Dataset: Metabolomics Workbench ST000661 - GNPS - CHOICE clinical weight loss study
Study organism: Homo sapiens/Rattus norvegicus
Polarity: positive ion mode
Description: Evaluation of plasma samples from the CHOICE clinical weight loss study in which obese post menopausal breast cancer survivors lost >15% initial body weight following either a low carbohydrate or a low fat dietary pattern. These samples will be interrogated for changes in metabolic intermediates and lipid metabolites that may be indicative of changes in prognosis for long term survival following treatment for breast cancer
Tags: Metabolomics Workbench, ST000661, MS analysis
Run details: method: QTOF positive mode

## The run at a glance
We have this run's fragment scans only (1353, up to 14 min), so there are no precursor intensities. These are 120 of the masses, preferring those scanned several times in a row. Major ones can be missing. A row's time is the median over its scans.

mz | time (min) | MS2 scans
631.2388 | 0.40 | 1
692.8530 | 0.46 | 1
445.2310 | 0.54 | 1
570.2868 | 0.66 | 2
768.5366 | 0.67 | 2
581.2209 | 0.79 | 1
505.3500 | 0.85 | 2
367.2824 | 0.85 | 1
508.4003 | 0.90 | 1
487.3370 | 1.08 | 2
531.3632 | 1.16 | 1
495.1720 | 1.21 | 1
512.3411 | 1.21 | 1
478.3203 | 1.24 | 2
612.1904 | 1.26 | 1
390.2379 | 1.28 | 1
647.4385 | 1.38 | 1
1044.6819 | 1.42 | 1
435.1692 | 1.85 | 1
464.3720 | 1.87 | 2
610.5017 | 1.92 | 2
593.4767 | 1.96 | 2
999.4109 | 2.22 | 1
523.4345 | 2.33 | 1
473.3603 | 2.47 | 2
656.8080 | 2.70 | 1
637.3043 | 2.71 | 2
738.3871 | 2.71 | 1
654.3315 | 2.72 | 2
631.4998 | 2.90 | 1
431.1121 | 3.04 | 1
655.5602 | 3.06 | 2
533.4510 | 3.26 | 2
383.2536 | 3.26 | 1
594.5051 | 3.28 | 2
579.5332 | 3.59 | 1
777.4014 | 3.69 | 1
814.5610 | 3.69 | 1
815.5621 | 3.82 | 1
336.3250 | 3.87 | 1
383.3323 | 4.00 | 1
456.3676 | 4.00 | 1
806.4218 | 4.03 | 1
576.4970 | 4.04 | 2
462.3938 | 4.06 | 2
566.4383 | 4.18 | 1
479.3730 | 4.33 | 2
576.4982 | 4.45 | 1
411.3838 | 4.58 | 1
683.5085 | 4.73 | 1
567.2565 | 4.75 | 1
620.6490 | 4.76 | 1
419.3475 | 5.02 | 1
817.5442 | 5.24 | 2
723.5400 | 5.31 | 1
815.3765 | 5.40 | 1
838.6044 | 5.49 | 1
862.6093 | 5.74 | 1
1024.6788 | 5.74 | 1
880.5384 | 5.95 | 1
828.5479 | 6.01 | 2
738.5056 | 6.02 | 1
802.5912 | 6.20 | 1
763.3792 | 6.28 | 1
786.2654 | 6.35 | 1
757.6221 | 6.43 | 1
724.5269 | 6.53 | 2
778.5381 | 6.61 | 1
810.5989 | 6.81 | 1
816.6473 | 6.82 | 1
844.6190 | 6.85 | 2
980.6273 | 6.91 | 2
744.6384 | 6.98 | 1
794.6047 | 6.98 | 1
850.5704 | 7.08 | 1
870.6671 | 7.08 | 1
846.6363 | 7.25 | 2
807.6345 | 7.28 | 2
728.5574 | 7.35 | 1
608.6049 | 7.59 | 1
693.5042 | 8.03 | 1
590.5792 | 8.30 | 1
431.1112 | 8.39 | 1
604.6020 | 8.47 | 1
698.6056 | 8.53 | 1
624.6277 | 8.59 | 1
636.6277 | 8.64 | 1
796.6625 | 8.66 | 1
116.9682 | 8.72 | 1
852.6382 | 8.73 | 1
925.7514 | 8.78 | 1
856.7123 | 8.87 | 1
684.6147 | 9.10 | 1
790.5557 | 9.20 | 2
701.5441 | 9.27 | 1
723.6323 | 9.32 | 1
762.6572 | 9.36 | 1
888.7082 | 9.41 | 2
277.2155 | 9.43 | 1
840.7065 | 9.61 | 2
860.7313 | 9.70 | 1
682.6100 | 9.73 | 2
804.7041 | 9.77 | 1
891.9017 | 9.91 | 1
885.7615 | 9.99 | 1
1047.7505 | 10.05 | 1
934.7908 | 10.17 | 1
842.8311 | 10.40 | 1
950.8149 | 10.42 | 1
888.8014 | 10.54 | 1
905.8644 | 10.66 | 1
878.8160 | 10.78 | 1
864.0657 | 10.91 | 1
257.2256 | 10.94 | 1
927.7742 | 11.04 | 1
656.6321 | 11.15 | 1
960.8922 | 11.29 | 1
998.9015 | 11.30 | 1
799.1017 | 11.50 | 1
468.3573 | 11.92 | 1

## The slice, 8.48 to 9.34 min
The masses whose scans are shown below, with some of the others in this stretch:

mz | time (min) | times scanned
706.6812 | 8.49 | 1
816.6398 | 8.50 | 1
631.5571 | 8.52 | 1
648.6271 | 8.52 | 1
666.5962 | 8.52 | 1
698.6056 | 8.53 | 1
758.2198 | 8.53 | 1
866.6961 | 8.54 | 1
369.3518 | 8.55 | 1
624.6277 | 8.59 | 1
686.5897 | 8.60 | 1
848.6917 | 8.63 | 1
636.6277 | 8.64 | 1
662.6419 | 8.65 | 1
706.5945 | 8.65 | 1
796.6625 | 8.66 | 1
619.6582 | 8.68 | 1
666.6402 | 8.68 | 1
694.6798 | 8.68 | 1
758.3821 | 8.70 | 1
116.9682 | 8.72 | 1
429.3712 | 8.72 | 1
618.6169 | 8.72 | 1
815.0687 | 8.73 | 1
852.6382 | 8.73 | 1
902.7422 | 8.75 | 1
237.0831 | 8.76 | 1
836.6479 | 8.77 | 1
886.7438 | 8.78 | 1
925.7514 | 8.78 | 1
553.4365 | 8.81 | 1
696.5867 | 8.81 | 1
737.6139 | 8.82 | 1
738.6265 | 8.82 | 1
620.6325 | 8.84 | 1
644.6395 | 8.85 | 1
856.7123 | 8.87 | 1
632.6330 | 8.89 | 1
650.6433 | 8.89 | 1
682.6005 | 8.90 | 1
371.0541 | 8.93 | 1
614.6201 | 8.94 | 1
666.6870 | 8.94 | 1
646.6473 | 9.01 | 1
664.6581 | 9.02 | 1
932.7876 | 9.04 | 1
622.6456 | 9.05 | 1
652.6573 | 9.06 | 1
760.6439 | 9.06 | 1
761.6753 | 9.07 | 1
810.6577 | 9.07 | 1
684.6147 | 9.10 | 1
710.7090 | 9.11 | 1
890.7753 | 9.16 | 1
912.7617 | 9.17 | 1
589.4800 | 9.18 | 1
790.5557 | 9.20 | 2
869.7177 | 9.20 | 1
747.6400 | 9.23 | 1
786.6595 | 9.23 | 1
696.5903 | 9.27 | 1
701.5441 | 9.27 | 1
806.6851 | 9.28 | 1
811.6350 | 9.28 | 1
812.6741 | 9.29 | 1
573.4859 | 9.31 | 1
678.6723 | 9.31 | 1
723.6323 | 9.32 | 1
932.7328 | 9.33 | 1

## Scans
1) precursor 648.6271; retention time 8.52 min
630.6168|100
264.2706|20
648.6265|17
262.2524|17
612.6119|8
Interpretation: The ion is C42H82NO3+. Class: Sphingolipids.
Assigned peaks: 648.6265 C42H82NO3+ (precursor) | 630.6168 C42H80NO2+ | 262.2524 C18H32N+

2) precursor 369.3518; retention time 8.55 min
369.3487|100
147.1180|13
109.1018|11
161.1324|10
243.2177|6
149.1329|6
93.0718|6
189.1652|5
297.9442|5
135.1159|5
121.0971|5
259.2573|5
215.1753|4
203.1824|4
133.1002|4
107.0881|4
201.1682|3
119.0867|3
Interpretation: By mass alone: 161.1324 C12H17+, 149.1329 C11H17+, 121.0971 C4H13N2O2+, 109.1018 C8H13+. No confident formula. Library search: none.

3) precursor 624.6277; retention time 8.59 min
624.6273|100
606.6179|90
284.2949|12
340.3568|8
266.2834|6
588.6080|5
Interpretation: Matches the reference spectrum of Cer 40:0;O2: C40H81NO3, ion [M+H]+. Class: ceramide.
Assigned peaks: 606.6179 C40H80NO2+ | 588.6080 C40H78NO+ | 340.3568 C22H46NO+ | 284.2949 C18H38NO+ | 266.2834 C18H36N+

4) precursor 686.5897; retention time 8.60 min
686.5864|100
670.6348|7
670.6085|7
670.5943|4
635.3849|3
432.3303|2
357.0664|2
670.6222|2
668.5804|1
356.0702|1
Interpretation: Likely inorganic or metal-containing ion.

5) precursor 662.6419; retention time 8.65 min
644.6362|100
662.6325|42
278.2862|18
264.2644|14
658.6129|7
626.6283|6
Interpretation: Ion C43H84NO3+, likely [M+H]+ of C43H83NO3; structure open. A better scan would help confirm this.
Assigned peaks: 644.6362 C43H82NO2+

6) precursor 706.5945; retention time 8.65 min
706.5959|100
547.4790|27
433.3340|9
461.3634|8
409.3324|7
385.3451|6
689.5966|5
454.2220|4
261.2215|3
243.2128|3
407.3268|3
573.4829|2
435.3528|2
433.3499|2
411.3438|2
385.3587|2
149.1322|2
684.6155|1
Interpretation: The ion is C43H80NO6+. Class: Glycerolipids. A better scan would help confirm this.
Assigned peaks: 706.5959 C43H80NO6+ (precursor) | 689.5966 C43H79NO5+• | 461.3634 C29H49O4+ | 409.3324 C25H45O4+ | 385.3451 C27H45O+ | 261.2215 C18H29O+ | 149.1322 C11H17+

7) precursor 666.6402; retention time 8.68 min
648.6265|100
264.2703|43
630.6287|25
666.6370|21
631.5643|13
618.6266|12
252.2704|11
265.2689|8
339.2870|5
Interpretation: Tentative composition C42H84NO4+. A better scan would help confirm this.

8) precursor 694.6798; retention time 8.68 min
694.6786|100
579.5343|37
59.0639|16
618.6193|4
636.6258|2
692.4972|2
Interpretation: Likely inorganic or metal-containing ion.

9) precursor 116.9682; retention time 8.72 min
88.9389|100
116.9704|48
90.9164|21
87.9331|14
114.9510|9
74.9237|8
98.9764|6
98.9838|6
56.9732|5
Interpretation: Likely inorganic or metal-containing ion.

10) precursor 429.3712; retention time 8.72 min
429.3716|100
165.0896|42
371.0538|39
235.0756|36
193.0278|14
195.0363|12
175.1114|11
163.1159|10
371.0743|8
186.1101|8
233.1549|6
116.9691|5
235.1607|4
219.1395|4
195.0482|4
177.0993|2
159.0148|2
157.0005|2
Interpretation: The ion is C29H49O2+. A better scan would help confirm this.

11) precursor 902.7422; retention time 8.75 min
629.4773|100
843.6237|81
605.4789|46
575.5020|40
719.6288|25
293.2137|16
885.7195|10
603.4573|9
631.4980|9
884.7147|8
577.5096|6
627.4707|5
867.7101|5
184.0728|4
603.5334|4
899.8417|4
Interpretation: The ion is C55H100NO8+. Class: Glycerolipids.
Assigned peaks: 885.7195 C55H97O8+ | 867.7101 C55H95O7+ | 629.4773 C39H65O6+ | 605.4789 C37H65O6+ | 603.5334 C39H71O4+ | 575.5020 C37H67O4+ | 293.2137 C21H27N+•

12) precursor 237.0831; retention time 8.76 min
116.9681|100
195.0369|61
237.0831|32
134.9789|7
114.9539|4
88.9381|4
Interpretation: Likely inorganic or metal-containing ion.

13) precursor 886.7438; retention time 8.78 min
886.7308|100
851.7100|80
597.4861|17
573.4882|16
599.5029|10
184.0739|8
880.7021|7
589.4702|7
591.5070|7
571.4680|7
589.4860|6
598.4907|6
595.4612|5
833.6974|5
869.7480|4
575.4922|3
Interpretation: Tentative composition C55H100NO7+.
Assigned peaks: 851.7100 C55H95O6+ | 599.5029 C39H67O4+ | 597.4861 C39H65O4+ | 589.4860 C37H65O5+ | 573.4882 C37H65O4+

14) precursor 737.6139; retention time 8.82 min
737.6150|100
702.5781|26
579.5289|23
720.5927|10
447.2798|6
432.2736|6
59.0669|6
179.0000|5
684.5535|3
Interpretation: Precursor loses H2O + NH3 to 702.5781. Candidate ion formulas, none certain: C40H86N2O7P+ 0.14. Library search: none.

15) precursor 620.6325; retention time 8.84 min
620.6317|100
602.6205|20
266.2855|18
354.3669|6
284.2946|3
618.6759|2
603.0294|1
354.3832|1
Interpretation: The ion is C41H82NO2+. A better scan would help confirm this.

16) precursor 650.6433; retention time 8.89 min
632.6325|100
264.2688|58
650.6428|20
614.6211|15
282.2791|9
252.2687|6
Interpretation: Cer 18:1;O2/24:0, C42H83NO3, [M+H]+; ceramide by its class-specific fragments.
Assigned peaks: 650.6428 C42H84NO3+ (precursor) | 632.6325 C42H82NO2+ | 614.6211 C42H80NO+ | 282.2791 C18H36NO+ | 264.2688 C18H34N+ | 252.2687 C17H34N+

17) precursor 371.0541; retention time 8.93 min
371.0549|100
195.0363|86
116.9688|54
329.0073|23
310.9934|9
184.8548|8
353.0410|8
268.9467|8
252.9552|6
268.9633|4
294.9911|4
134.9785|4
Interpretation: Likely metal adduct ion.

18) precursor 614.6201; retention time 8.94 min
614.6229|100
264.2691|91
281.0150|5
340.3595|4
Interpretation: Appears at about the same time as scan 16, and the two masses fit one molecule, C42H83NO3, as [M+H]+ there and [M+H-2H2O]+ here. That would make the ion C42H80NO+.
Assigned peaks: 614.6229 C42H80NO+ (precursor) | 264.2691 C18H34N+

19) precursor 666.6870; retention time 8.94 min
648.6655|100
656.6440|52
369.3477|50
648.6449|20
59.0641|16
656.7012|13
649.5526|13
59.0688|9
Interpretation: Likely inorganic or metal-containing ion. A better scan would help confirm this.

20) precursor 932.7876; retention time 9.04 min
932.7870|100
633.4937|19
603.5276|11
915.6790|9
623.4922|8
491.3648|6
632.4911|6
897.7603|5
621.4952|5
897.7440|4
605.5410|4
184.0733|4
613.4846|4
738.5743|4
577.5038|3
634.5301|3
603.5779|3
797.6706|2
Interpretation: The ion is C57H106NO8+. A better scan would help confirm this.

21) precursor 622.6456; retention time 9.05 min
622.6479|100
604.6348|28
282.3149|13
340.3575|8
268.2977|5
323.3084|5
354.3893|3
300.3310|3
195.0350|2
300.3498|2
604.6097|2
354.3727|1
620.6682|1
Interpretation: Tentative composition C41H84NO2+. A better scan would help confirm this.

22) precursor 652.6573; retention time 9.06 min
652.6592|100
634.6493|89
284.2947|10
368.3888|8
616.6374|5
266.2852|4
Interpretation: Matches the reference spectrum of Cer 42:0;O2: C42H85NO3, ion [M+H]+. (ceramide).
Assigned peaks: 652.6592 C42H86NO3+ (precursor) | 634.6493 C42H84NO2+ | 616.6374 C42H82NO+ | 368.3888 C24H50NO+ | 284.2947 C18H38NO+ | 266.2852 C18H36N+

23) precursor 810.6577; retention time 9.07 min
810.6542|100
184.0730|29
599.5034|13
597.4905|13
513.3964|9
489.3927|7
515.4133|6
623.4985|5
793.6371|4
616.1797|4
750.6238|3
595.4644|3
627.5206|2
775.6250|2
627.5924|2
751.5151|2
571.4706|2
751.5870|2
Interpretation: Lipid: TG 48:7 (C51H84O6, [M+NH4]+).
Assigned peaks: 810.6542 C51H88NO6+ (precursor) | 793.6371 C51H85O6+ | 775.6250 C51H83O5+ | 751.5870 C48H79O6+ | 627.5924 C39H79O5+ | 599.5034 C39H67O4+ | 597.4905 C39H65O4+ | 571.4706 C37H63O4+ | 513.3964 C33H53O4+ | 489.3927 C31H53O4+

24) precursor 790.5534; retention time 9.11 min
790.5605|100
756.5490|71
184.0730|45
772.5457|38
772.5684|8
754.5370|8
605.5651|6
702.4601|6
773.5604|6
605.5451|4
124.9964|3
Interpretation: Tentative composition C42H81NO10P+.
Assigned peaks: 790.5605 C42H81NO10P+ (precursor) | 772.5457 C42H79NO9P+ | 754.5370 C42H77NO8P+ | 605.5651 C36H78O4P+ | 184.0730 C5H15NO4P+

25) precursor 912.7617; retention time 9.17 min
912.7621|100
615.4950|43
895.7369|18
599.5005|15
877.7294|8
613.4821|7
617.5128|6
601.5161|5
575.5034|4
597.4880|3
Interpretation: The ion is C57H102NO7+.

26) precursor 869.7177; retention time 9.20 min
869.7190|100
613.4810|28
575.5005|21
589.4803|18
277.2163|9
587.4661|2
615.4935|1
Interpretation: Tentative composition C53H98NaO7+.
Assigned peaks: 869.7190 C53H98NaO7+ (precursor) | 615.4935 C37H68NaO5+ | 613.4810 C37H66NaO5+ | 589.4803 C35H66NaO5+ | 575.5005 C35H68NaO4+ | 277.2163 C18H29O2+

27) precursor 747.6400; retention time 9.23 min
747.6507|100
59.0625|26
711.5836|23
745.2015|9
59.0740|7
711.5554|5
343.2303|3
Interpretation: Tentative composition C42H88N2O6P+. A better scan would help confirm this.

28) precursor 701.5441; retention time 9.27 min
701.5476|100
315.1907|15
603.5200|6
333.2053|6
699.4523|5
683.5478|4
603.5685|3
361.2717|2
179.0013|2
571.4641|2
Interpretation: The ion is C45H74NaO4+. Another ion of the same compound would help confirm this.

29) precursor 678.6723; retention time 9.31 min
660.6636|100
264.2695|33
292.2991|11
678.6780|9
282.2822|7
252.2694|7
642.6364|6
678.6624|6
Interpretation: Tentatively the lipid Cer 44:1;O2 (C44H87NO3, [M+H]+).
Assigned peaks: 678.6780 C44H88NO3+ (precursor) | 660.6636 C44H86NO2+ | 292.2991 C20H38N+ | 264.2695 C18H34N+ | 252.2694 C17H34N+

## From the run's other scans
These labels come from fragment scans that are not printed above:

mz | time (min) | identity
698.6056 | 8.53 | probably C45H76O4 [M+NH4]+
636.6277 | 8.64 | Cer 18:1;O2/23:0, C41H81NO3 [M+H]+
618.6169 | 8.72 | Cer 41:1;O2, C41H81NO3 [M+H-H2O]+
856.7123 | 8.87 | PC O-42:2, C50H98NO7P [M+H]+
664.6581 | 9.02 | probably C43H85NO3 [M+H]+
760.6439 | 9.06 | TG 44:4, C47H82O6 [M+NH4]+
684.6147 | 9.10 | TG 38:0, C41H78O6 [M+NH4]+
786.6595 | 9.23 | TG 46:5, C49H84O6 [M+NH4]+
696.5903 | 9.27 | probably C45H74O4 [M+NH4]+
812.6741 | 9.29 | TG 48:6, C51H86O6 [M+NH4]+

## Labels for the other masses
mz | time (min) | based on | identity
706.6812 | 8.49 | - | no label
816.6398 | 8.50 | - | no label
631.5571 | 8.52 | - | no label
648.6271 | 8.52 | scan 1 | C42H82NO3+
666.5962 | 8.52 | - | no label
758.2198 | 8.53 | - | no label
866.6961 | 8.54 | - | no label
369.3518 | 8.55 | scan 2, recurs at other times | no label (perhaps background, or a peak's tail)
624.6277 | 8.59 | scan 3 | putatively Cer 40:0;O2, C40H81NO3 [M+H]+
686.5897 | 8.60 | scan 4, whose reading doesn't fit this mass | no label
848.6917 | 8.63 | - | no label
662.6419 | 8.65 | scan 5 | probably C43H83NO3 [M+H]+
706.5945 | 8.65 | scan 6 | probably C43H80NO6+
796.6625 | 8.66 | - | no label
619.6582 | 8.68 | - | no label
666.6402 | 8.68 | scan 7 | tentatively C42H84NO4+
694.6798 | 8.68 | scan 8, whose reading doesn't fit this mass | no label
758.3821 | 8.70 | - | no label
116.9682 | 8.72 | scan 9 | probably an inorganic or metal-containing ion
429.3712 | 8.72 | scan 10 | probably C29H49O2+
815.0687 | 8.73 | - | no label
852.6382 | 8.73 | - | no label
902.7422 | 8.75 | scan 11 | C55H100NO8+
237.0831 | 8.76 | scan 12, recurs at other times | probably an inorganic or metal-containing ion (perhaps background, or a peak's tail)
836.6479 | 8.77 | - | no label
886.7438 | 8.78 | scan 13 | tentatively C55H100NO7+
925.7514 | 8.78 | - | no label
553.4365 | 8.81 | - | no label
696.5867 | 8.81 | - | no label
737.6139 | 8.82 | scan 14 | no label
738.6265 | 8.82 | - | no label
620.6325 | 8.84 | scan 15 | probably C41H82NO2+
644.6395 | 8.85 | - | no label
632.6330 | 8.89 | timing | probably [M+H-H2O]+ of the molecule that gives 650.6433 (Cer 18:1;O2/24:0)
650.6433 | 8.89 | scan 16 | Cer 18:1;O2/24:0, C42H83NO3 [M+H]+
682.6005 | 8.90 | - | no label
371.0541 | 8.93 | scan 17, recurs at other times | probably a metal adduct ion (perhaps background, or a peak's tail)
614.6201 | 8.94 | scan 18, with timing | probably [M+H-2H2O]+ of the molecule that gives 650.6433 (Cer 18:1;O2/24:0)
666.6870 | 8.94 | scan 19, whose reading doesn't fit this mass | no label
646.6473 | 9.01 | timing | probably [M+H-H2O]+ of the molecule that gives 664.6581 (C43H85NO3)
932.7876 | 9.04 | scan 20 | probably C57H106NO8+
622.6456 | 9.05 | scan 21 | tentatively C41H84NO2+
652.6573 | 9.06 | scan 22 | putatively Cer 42:0;O2, C42H85NO3 [M+H]+
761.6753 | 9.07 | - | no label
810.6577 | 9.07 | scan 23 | TG 48:7, C51H84O6 [M+NH4]+
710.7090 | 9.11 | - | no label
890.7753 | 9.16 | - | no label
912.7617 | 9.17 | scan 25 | probably C57H102NO7+
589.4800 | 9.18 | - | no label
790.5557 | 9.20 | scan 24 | tentatively C42H81NO10P+
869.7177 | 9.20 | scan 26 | tentatively C53H98NaO7+
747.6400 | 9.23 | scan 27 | tentatively C42H88N2O6P+
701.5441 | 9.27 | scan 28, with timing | probably [M+Na]+ of the molecule that gives 696.5903 (C45H74O4)
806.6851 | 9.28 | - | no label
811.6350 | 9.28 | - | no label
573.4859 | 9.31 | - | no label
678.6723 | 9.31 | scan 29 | tentatively Cer 44:1;O2, C44H87NO3 [M+H]+
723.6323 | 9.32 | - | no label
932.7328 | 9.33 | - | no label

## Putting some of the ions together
- At 8.89 min, 3 masses probably come from one molecule, Cer 18:1;O2/24:0 (C42H83NO3): 650.6433 [M+H]+, 632.6330 [M+H-H2O]+ and 614.6201 [M+H-2H2O]+.
- At 9.02 min, 2 masses probably come from one molecule, C43H85NO3: 664.6581 [M+H]+ and 646.6473 [M+H-H2O]+.
- At 9.27 min, 2 masses probably come from one molecule, C45H74O4: 696.5903 [M+NH4]+ and 701.5441 [M+Na]+.